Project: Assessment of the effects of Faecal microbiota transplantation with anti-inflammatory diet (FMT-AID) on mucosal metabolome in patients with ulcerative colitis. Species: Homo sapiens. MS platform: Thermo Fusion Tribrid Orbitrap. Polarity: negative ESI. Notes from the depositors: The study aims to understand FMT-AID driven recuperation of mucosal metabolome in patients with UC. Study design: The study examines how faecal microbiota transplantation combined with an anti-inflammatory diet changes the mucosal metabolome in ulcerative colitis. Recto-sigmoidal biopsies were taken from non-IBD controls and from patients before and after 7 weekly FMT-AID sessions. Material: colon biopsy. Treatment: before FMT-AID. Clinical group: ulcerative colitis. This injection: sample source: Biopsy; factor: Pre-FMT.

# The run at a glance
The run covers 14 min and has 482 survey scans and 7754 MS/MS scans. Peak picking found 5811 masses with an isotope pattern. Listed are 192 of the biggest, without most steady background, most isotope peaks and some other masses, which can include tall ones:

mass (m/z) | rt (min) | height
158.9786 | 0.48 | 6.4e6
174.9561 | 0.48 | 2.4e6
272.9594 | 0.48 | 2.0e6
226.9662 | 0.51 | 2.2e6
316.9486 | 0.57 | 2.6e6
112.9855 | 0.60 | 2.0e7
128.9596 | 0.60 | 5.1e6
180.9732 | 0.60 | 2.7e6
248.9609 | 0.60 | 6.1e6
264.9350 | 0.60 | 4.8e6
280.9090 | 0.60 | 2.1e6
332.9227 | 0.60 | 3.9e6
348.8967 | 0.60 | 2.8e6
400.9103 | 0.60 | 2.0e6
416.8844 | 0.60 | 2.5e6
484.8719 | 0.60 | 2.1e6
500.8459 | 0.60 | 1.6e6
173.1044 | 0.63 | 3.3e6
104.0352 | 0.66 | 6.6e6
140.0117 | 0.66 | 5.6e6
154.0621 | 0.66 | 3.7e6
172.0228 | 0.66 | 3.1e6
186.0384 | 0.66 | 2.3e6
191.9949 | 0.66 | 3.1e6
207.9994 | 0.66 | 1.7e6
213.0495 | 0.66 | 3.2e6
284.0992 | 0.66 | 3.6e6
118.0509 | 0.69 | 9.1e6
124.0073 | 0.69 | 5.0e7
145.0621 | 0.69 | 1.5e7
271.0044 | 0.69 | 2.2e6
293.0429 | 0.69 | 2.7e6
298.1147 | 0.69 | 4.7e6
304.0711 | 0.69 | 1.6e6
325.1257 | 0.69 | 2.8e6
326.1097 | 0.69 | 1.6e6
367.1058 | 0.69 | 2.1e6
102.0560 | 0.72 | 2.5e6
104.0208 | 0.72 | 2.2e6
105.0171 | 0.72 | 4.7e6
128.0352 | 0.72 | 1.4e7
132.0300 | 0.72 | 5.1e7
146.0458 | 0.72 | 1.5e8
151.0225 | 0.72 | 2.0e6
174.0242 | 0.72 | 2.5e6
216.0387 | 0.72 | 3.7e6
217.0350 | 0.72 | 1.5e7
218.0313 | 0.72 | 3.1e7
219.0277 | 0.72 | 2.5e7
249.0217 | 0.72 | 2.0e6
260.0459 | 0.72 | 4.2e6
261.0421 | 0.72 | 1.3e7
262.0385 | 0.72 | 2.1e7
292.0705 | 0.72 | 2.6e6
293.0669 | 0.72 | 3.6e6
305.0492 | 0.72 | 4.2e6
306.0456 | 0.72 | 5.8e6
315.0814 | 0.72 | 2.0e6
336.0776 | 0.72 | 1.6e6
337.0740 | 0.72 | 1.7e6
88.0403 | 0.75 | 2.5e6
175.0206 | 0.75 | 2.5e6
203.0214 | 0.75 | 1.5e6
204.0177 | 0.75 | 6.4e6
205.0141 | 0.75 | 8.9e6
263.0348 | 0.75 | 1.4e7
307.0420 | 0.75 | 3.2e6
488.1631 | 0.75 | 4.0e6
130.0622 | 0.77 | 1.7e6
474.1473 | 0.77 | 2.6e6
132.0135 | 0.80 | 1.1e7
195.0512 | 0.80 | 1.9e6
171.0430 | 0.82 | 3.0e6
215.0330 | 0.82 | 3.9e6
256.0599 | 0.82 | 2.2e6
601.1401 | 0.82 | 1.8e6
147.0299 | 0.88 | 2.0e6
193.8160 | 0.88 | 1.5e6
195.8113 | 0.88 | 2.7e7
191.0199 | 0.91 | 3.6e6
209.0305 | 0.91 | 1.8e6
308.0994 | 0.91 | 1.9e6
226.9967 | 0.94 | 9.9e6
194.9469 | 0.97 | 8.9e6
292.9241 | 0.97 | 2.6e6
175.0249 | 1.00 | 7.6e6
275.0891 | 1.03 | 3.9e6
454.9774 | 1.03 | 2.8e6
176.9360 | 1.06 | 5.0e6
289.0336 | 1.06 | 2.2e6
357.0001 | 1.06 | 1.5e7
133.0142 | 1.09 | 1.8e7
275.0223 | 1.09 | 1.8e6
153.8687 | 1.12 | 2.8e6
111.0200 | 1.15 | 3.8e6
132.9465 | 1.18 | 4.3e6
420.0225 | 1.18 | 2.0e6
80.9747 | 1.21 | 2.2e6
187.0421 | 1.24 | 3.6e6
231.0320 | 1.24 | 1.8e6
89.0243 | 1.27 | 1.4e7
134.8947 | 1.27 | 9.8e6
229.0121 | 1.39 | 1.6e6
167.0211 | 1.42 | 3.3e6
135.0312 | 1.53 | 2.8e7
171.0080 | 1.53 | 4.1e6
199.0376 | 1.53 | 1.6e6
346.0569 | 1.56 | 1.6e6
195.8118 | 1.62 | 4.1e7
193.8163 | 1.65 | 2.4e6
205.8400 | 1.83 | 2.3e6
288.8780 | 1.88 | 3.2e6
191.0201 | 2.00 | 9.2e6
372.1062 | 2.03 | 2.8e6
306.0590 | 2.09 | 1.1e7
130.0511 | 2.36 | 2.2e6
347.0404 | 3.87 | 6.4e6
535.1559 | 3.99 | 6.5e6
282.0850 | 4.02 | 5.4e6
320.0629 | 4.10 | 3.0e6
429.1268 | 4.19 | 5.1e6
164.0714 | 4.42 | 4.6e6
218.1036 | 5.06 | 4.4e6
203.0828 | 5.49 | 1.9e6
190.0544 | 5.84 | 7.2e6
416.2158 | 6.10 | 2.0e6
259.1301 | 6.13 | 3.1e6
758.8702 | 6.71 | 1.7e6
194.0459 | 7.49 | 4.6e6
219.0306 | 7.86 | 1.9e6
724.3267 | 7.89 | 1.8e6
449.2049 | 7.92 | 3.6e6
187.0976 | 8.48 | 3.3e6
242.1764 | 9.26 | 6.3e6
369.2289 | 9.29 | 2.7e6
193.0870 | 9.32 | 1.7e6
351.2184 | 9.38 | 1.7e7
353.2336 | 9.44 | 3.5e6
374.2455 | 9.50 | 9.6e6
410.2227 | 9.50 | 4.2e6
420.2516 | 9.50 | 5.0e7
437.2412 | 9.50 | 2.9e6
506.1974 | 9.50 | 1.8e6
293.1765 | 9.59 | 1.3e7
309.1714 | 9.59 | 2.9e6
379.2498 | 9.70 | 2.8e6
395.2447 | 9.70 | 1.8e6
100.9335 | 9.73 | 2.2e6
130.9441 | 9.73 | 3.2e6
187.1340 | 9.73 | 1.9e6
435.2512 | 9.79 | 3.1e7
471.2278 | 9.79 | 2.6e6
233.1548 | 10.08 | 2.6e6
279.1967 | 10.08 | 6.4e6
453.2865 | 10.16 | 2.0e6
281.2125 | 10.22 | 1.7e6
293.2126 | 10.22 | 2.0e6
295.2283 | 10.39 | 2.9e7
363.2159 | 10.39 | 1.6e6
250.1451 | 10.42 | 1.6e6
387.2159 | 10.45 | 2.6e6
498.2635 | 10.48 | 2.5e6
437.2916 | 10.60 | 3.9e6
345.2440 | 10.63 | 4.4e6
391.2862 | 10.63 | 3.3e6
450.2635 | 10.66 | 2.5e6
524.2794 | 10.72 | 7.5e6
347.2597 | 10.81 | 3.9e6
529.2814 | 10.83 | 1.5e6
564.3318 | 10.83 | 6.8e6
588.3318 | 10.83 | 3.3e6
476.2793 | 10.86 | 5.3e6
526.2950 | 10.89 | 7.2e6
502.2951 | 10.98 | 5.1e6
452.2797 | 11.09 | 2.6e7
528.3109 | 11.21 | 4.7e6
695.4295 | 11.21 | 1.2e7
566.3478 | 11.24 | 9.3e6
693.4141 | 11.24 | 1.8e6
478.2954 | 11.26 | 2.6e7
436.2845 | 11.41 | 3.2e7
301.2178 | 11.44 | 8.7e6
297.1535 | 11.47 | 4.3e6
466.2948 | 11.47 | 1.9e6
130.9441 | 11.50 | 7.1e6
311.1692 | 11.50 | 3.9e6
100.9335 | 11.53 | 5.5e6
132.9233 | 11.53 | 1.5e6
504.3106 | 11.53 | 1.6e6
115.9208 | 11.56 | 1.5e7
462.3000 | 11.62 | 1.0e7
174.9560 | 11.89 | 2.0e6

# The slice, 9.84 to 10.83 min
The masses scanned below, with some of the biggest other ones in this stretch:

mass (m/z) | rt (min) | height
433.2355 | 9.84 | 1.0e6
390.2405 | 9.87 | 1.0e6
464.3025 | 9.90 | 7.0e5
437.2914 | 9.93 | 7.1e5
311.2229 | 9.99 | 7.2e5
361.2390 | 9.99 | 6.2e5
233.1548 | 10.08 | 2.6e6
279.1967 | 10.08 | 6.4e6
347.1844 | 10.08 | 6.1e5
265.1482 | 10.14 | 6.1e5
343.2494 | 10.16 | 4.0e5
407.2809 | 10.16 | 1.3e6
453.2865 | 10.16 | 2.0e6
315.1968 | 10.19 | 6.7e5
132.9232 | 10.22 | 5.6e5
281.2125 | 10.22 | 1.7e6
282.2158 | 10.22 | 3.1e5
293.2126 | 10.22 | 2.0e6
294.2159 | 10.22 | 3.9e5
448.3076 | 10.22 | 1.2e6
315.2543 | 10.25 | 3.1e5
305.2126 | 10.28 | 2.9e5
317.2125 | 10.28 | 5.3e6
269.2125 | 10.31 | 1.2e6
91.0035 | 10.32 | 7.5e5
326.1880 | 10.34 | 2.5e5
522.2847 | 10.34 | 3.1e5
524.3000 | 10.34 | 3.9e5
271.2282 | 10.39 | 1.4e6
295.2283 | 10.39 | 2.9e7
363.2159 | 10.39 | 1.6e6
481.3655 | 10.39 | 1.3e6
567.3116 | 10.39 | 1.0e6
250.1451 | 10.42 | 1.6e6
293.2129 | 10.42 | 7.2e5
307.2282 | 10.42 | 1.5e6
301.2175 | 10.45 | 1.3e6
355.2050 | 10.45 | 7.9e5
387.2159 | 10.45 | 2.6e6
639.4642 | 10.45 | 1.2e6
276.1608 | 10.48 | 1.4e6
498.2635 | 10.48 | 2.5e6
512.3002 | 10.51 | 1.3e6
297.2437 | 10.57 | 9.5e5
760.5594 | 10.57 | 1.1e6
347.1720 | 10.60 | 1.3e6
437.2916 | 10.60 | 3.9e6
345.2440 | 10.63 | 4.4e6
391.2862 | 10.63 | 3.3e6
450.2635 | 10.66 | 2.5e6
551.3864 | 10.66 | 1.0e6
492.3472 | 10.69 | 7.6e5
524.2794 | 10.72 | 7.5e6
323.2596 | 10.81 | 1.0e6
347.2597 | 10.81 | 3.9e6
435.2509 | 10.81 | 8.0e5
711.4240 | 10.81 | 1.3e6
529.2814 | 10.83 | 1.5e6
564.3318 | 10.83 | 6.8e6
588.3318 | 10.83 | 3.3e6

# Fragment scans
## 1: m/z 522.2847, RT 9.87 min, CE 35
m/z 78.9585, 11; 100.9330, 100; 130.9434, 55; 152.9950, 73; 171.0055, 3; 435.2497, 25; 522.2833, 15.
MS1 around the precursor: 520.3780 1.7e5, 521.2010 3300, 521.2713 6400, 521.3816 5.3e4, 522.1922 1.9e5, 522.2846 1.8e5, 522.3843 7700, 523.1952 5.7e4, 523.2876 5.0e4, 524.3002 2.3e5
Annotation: The ion is C24H45NO9P-. Much of the strong signal is not assigned to this ion. The spectrum may be mixed.

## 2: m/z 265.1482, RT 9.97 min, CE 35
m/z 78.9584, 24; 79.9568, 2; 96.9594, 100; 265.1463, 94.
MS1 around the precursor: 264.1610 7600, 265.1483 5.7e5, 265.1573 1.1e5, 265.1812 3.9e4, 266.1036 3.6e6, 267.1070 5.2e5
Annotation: [M-H]- of C12H26O4S; probably Dodecyl sulfate, CCCCCCCCCCCCOS(=O)(=O)O or a near isomer. Estimated probability 0.90.
Peak assignments: 96.9594: HO4S-; 265.1463: C12H25O4S- (precursor)

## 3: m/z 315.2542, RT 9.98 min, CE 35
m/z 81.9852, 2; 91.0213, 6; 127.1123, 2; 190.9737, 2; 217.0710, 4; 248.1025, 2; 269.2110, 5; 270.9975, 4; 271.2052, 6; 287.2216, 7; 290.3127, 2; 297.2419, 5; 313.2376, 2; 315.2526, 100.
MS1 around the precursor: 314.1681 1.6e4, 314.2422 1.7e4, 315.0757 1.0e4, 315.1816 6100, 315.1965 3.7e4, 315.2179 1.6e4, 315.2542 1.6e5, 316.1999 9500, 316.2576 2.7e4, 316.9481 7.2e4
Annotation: Likely formula C18H36O4 ([M-H]-, ion C18H35O4-).

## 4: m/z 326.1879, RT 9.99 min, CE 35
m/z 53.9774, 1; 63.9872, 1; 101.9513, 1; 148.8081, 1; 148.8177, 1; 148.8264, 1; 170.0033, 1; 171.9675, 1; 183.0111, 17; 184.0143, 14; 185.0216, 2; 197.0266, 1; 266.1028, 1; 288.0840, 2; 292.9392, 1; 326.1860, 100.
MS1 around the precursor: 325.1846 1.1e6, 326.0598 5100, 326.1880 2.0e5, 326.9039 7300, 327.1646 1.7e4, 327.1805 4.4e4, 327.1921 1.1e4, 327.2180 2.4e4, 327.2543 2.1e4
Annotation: Likely formula C18H30O3S ([M-H]-, ion C18H29O3S-). Estimated probability 0.93. Likely class: Benzene and substituted derivatives. The selected precursor is its M+1 isotope peak.

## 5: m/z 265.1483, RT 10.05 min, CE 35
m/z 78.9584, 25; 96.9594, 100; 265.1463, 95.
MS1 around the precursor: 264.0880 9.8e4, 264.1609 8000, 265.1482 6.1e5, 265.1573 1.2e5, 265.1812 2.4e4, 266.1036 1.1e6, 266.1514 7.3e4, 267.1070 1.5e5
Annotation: [M-H]- of C12H26O4S; probably Dodecyl sulfate, CCCCCCCCCCCCOS(=O)(=O)O or a near isomer. Estimated probability 0.89. Likely class: Organic sulfuric acids and derivatives.
Peak assignments: 96.9594: HO4S-; 265.1463: C12H25O4S- (precursor)

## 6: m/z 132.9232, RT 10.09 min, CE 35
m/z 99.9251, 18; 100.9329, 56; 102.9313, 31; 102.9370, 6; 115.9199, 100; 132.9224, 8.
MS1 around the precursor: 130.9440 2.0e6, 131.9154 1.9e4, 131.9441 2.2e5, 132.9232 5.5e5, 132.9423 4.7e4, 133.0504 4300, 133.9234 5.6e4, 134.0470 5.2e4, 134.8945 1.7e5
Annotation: Likely inorganic or metal-containing ion. Estimated probability 0.80.

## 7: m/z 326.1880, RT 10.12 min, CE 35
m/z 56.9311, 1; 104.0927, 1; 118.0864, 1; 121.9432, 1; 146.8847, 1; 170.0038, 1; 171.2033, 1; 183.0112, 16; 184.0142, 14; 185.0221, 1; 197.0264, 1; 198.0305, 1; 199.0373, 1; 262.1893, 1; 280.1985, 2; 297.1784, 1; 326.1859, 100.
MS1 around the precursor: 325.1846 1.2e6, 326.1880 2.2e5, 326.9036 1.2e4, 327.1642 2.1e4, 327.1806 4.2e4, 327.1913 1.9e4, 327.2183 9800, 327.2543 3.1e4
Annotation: Likely formula C18H30O3S ([M-H]-, ion C18H29O3S-). Estimated probability 0.93. Likely class: Benzene and substituted derivatives. The selected precursor is its M+1 isotope peak.

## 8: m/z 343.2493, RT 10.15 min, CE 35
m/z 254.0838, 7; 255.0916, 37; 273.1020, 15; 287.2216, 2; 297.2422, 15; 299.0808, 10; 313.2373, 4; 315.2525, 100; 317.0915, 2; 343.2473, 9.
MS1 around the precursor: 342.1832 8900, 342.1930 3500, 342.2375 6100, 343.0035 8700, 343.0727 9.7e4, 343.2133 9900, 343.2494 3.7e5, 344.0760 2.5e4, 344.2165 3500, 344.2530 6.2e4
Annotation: The ion is C19H35O5-. Estimated probability 1.00. Likely class: Fatty Acyls.
Peak assignments: 297.2422: C18H33O3- loss of CH2O2; 315.2525: C18H35O4- loss of CO; 343.2473: C19H35O5- (precursor)

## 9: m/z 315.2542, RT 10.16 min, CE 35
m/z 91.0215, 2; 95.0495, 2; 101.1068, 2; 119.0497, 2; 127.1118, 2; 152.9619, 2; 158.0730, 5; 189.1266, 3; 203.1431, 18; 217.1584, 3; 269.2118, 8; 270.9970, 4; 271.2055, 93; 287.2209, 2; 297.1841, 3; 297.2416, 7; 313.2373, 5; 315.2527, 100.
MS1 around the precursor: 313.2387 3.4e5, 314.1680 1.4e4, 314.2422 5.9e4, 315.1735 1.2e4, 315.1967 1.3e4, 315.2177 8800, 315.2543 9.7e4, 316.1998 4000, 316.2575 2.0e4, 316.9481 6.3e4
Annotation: Likely formula C18H36O4 ([M-H]-, ion C18H35O4-).

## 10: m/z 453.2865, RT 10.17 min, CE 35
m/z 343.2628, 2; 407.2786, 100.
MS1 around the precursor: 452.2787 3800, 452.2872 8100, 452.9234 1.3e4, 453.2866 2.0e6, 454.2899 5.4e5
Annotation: The ion is C25H41O7-. Estimated probability 0.99. Likely class: Steroids and steroid derivatives.
Peak assignments: 407.2786: C24H39O5- loss of CH2O2

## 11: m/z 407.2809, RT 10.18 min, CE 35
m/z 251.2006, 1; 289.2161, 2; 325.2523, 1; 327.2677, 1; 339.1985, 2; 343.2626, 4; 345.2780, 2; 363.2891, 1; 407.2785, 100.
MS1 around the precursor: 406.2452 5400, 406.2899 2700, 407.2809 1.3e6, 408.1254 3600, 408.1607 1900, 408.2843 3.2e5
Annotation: [M-H]- of C24H40O5: cholic acid, CC(CCC(=O)O)C1CCC2C3C(O)CC4CC(O)CCC4(C)C3CC(O)C12C, or an isomer much like it. Estimated probability 0.99. Likely class: Steroids and steroid derivatives.
Possible structures for C24H40O5 [M-H]- (probability): cholic acid, CC(CCC(=O)O)C1CCC2C3C(O)CC4CC(O)CCC4(C)C3CC(O)C12C (0.36); 3alpha,11beta,12beta-Trihydroxy-5beta-cholan-24-oic Acid, CC(CCC(=O)O)C1CCC2C3CCC4CC(O)CCC4(C)C3C(O)C(O)C12C (0.14); 1,3,12-Trihydroxycholan-24-oic acid, CC(CCC(=O)O)C1CCC2C3CCC4CC(O)CC(O)C4(C)C3CC(O)C12C (0.06); avicholic acid, CC(CCC(=O)O)C1C(O)CC2C3C(O)CC4CC(O)CCC4(C)C3CCC21C (0.06); not listed (0.38)
Peak assignments: 251.2006: C16H27O2-; 289.2161: C19H29O2-; 325.2523: C23H33O-; 327.2677: C23H35O- loss of CH4O4; 343.2626: C23H35O2- loss of CH2O2 + H2O; 345.2780: C23H37O2- loss of CH2O3; 363.2891: C23H39O3- loss of CO2; 407.2785: C24H39O5- (precursor)

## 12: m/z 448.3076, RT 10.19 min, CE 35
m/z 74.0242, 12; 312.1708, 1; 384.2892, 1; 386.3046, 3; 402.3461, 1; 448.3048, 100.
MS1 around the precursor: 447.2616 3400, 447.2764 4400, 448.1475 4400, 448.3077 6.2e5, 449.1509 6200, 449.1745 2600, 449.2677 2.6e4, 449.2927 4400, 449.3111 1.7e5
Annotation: [M-H]- of C26H43NO5: Glycoursodeoxycholic acid, CC(CCC(=O)NCC(=O)O)C1CCC2C3C(O)CC4CC(O)CCC4(C)C3CCC12C, or an isomer much like it. Estimated probability 0.94. Likely class: Steroids and steroid derivatives.
Peak assignments: 74.0242: C2H4NO2-; 384.2892: C25H38NO2- loss of CH2O2 + H2O; 386.3046: C25H40NO2- loss of CH2O3; 448.3048: C26H42NO5- (precursor)

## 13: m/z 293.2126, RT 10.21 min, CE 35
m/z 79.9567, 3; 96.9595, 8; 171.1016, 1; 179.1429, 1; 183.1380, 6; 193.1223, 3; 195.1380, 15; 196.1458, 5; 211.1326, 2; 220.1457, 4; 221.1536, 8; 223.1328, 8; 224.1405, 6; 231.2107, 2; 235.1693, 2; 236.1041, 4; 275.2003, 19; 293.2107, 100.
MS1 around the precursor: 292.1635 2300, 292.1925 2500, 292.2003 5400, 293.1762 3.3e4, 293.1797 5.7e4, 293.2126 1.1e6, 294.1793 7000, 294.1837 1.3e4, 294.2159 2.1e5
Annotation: Likely formula C18H30O3 ([M-H]-, ion C18H29O3-). Estimated probability 0.94.
Peak assignments: 171.1016: C9H15O3-; 179.1429: C12H19O-; 183.1380: C11H19O2-; 193.1223: C12H17O2-; 195.1380: C12H19O2- loss of C6H10O; 211.1326: C12H19O3- loss of C6H10; 220.1457: C14H20O2-•; 221.1536: C14H21O2- loss of C4H8O; 223.1328: C13H19O3- loss of C5H10; 224.1405: C13H20O3-•; 231.2107: C17H27- loss of CH2O3; 235.1693: C15H23O2- loss of C3H6O; 275.2003: C18H27O2- loss of H2O; 293.2107: C18H29O3- (precursor)

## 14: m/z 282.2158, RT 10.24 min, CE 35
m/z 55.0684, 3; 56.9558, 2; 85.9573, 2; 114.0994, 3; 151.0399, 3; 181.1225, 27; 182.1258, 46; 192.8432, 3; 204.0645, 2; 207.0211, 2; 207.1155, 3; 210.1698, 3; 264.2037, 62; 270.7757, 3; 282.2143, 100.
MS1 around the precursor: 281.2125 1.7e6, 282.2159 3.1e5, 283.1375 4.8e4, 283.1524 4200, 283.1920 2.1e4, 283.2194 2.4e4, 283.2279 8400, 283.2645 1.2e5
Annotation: The ion is C17H29O3-. The selected precursor is its M+1 isotope peak.

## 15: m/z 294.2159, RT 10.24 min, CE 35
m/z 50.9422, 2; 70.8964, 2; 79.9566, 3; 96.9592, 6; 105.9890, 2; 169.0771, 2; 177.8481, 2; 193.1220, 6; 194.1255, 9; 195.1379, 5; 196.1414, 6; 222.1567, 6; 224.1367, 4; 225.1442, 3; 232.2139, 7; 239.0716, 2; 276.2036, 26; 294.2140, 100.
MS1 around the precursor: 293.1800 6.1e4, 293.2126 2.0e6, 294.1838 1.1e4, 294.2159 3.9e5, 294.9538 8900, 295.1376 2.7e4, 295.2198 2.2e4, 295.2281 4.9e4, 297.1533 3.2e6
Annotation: The ion is C18H29O3-. The selected precursor is its M+1 isotope peak.

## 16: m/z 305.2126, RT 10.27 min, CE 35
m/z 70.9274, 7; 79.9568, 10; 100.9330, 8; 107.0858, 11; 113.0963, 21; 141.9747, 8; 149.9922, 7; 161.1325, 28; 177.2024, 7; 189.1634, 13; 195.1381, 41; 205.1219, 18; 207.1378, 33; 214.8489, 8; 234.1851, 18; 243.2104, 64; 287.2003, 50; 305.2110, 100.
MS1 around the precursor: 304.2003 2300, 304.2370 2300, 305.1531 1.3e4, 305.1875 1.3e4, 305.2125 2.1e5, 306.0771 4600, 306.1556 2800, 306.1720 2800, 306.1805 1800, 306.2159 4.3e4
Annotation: The ion is C19H29O3-. Estimated probability 0.98.
Peak assignments: 107.0858: C8H11-; 113.0963: C7H13O-; 161.1325: C12H17-; 189.1634: C14H21-; 195.1381: C12H19O2-; 205.1219: C13H17O2-; 207.1378: C13H19O2- loss of C6H10O; 243.2104: C18H27- loss of CH2O3; 287.2003: C19H27O2- loss of H2O; 305.2110: C19H29O3- (precursor)

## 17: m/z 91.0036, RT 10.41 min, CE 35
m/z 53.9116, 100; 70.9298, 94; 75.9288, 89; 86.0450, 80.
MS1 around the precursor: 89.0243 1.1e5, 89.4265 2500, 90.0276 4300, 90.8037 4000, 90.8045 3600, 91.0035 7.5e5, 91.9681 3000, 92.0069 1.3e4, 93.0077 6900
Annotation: Likely inorganic or metal-containing ion. Estimated probability 0.65.

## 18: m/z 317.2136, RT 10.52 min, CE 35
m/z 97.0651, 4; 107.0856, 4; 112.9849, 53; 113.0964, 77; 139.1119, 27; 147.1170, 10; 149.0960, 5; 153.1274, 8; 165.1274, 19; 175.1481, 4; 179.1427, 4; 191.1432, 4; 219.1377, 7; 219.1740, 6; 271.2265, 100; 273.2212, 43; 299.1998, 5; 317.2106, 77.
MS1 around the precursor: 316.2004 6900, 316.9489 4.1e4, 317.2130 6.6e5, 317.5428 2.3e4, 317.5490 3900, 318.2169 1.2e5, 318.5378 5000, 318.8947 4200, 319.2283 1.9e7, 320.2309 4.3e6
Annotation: Best ion formula, uncertain: C20H29O3-. Estimated probability 0.80.
Peak assignments: 97.0651: C6H9O-; 113.0964: C7H13O-; 139.1119: C9H15O-; 147.1170: C11H15-; 149.0960: C10H13O-; 153.1274: C10H17O-; 165.1274: C11H17O-; 175.1481: C13H19-; 191.1432: C13H19O-; 219.1377: C14H19O2- loss of C6H10O; 219.1740: C15H23O- loss of C5H6O2; 273.2212: C19H29O- loss of CO2; 299.1998: C20H27O2- loss of H2O; 317.2106: C20H29O3- (precursor)

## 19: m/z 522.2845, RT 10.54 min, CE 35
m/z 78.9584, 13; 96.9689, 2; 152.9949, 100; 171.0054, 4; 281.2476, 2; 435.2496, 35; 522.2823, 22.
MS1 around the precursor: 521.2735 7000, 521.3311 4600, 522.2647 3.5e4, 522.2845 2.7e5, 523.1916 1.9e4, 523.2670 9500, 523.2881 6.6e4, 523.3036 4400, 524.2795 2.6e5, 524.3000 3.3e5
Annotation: LPS 18:1, C24H46NO9P, [M-H]- (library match). Compound class: lysophosphatidylserine.
Peak assignments: 78.9584: O3P-; 96.9689: H2O4P-; 152.9949: C3H6O5P-; 171.0054: C3H8O6P-; 435.2496: C21H40O7P- loss of C3H5NO2; 522.2823: C24H45NO9P- (precursor)

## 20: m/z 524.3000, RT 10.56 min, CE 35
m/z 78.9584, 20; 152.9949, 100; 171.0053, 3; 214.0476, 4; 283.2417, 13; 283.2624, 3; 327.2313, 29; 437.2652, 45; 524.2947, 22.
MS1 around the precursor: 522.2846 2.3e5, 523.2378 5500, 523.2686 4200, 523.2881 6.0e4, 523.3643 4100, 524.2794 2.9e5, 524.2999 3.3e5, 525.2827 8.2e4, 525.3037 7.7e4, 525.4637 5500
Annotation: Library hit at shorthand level: LPS 18:0 | C24H48NO9P | [M-H]-. Branching and the place of the chain on the backbone are not determined. Compound class: lysophosphatidylserine.
Peak assignments: 78.9584: O3P-; 152.9949: C3H6O5P-; 171.0053: C3H8O6P-; 283.2624: C18H35O2-; 437.2652: C21H42O7P- loss of C3H5NO2; 524.2947: C24H47NO9P- (precursor)

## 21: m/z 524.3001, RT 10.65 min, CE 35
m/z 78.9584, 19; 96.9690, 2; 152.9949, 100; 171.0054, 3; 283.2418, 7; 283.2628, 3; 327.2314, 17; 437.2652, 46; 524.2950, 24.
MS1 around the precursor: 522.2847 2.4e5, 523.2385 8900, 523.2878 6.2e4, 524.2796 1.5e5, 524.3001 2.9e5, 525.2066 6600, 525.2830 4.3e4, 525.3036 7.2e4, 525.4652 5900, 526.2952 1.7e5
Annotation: [M-H]- of LPS 18:0, C24H48NO9P; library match, given at the level the spectrum supports. The spectrum gives chain length, not branching or attachment site. (lysophosphatidylserine).
Peak assignments: 78.9584: O3P-; 152.9949: C3H6O5P-; 171.0054: C3H8O6P-; 283.2628: C18H35O2-; 437.2652: C21H42O7P- loss of C3H5NO2; 524.2950: C24H47NO9P- (precursor)

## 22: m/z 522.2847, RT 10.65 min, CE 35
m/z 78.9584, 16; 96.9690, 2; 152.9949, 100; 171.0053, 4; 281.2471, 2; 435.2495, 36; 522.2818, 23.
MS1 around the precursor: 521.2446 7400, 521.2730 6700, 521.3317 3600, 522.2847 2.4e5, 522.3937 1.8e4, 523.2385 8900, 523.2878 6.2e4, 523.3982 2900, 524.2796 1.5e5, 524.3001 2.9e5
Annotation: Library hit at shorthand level: LPS 18:1 | C24H46NO9P | [M-H]-.
Peak assignments: 78.9584: O3P-; 96.9690: H2O4P-; 152.9949: C3H6O5P-; 171.0053: C3H8O6P-; 281.2471: C18H33O2-; 435.2495: C21H40O7P- loss of C3H5NO2; 522.2818: C24H45NO9P- (precursor)

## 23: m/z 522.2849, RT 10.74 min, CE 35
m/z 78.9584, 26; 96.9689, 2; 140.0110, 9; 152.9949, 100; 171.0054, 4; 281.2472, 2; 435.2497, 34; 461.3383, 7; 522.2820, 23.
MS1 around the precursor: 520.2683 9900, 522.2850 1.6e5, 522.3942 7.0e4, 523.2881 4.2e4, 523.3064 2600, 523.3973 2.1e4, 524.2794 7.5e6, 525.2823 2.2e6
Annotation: LPS 18:1, C24H46NO9P, [M-H]- (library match). The chain is known only by its carbons and double bonds.
Peak assignments: 78.9584: O3P-; 96.9689: H2O4P-; 152.9949: C3H6O5P-; 171.0054: C3H8O6P-; 281.2472: C18H33O2-; 435.2497: C21H40O7P- loss of C3H5NO2; 522.2820: C24H45NO9P- (precursor)

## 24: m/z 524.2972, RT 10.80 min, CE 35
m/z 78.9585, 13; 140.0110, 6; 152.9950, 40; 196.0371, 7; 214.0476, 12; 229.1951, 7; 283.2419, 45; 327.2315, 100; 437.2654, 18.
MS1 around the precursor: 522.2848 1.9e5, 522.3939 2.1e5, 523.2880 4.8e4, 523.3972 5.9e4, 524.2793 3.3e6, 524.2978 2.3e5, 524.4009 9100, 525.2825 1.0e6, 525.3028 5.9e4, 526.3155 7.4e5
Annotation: The ion is C24H47NO9P-. Estimated probability 0.93. Likely class: Glycerophospholipids.
Peak assignments: 78.9585: O3P-; 140.0110: C2H7NO4P-; 152.9950: C3H6O5P-; 196.0371: C5H11NO5P-; 214.0476: C5H13NO6P-; 229.1951: C17H25-; 283.2419: C21H31-; 327.2315: C22H31O2-; 437.2654: C21H42O7P- loss of C3H5NO2

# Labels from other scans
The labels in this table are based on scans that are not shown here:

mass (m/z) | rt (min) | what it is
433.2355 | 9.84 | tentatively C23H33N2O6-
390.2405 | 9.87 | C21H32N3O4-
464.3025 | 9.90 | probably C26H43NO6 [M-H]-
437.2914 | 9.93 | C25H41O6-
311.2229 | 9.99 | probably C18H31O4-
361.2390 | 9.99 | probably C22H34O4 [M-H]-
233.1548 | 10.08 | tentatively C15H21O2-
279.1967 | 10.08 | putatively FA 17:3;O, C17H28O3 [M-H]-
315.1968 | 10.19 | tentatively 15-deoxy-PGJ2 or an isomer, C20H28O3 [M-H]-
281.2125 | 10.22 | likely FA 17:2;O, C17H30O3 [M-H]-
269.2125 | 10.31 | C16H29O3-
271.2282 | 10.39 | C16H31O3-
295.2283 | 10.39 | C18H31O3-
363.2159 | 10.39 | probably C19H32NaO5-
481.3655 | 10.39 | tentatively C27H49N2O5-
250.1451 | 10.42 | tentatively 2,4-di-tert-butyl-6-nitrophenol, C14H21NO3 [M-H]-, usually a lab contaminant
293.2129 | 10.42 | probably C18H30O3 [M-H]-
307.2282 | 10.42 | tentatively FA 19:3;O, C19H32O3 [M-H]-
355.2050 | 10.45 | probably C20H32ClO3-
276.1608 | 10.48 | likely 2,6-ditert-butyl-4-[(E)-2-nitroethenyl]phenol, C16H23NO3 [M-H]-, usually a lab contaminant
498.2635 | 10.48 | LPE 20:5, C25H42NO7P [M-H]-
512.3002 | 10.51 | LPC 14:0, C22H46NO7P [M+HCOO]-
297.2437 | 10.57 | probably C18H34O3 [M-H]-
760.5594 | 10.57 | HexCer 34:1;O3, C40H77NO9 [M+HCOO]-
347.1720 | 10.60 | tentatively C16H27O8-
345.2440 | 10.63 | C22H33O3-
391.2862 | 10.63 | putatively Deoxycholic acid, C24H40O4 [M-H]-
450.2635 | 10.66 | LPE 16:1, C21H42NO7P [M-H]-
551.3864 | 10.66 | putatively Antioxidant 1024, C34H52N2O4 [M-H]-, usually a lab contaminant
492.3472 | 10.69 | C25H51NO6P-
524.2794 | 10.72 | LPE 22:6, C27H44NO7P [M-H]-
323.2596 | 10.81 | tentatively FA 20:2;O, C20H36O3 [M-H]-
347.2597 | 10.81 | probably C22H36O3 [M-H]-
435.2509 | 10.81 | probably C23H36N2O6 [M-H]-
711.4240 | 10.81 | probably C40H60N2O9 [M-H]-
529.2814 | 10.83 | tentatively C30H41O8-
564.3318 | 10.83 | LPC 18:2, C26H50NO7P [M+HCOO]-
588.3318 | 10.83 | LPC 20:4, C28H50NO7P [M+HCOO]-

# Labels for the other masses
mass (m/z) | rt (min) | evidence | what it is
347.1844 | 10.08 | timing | probably [M-H+HCOONa]- of the molecule that gives 279.1967 (putatively FA 17:3;O)
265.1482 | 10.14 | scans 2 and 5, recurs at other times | likely Dodecyl sulfate or an isomer, C12H26O4S [M-H]-, usually a lab contaminant (perhaps background, or a peak's tail)
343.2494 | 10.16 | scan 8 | C19H35O5-
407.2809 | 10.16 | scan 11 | cholic acid or an isomer, C24H40O5 [M-H]-
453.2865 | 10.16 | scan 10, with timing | probably [M+HCOO]- of the molecule that gives 407.2809 (cholic acid or an isomer)
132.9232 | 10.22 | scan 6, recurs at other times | probably an inorganic or metal-containing ion (perhaps background, or a peak's tail)
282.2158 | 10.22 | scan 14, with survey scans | probably an isotope peak of 281.2125
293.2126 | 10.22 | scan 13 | probably C18H30O3 [M-H]-
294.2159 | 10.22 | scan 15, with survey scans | probably an isotope peak of 293.2126
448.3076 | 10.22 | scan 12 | Glycoursodeoxycholic acid or an isomer, C26H43NO5 [M-H]-
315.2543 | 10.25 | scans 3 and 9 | probably C18H36O4 [M-H]-
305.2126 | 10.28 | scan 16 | C19H29O3-
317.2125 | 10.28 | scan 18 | tentatively C20H29O3-
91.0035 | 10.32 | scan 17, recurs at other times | probably an inorganic or metal-containing ion (perhaps background, or a peak's tail)
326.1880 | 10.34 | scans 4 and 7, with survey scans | probably an isotope peak of 325.1847
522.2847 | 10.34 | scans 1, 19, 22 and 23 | putatively LPS 18:1, C24H46NO9P [M-H]-
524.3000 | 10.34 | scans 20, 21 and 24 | putatively LPS 18:0, C24H48NO9P [M-H]-
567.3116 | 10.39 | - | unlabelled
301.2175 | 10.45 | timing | probably [M-H-H2O]- of the molecule that gives 355.2050 (C20H32O3)
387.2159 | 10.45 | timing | probably [M-H+HCOONa]- of the molecule that gives 355.2050 (C20H32O3)
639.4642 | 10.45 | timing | probably [2M-H]- of the molecule that gives 355.2050 (C20H32O3)
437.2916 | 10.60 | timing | probably [M+HCOO]- of the molecule that gives 391.2862 (putatively Deoxycholic acid)

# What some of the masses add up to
- At 10.08 min, 2 masses probably come from one molecule, putatively FA 17:3;O (C17H28O3): 279.1967 [M-H]- and 347.1844 [M-H+HCOONa]-.
- At 10.16 min, 2 masses probably come from one molecule, cholic acid or an isomer (C24H40O5): 407.2809 [M-H]- and 453.2865 [M+HCOO]-.
- At 10.45 min, 4 masses probably come from one molecule, C20H32O3: 355.2050 [M+Cl]-, 387.2159 [M-H+HCOONa]-, 301.2175 [M-H-H2O]- and 639.4642 [2M-H]-.
- At 10.63 min, 2 masses probably come from one molecule, putatively Deoxycholic acid (C24H40O4): 391.2862 [M-H]- and 437.2916 [M+HCOO]-.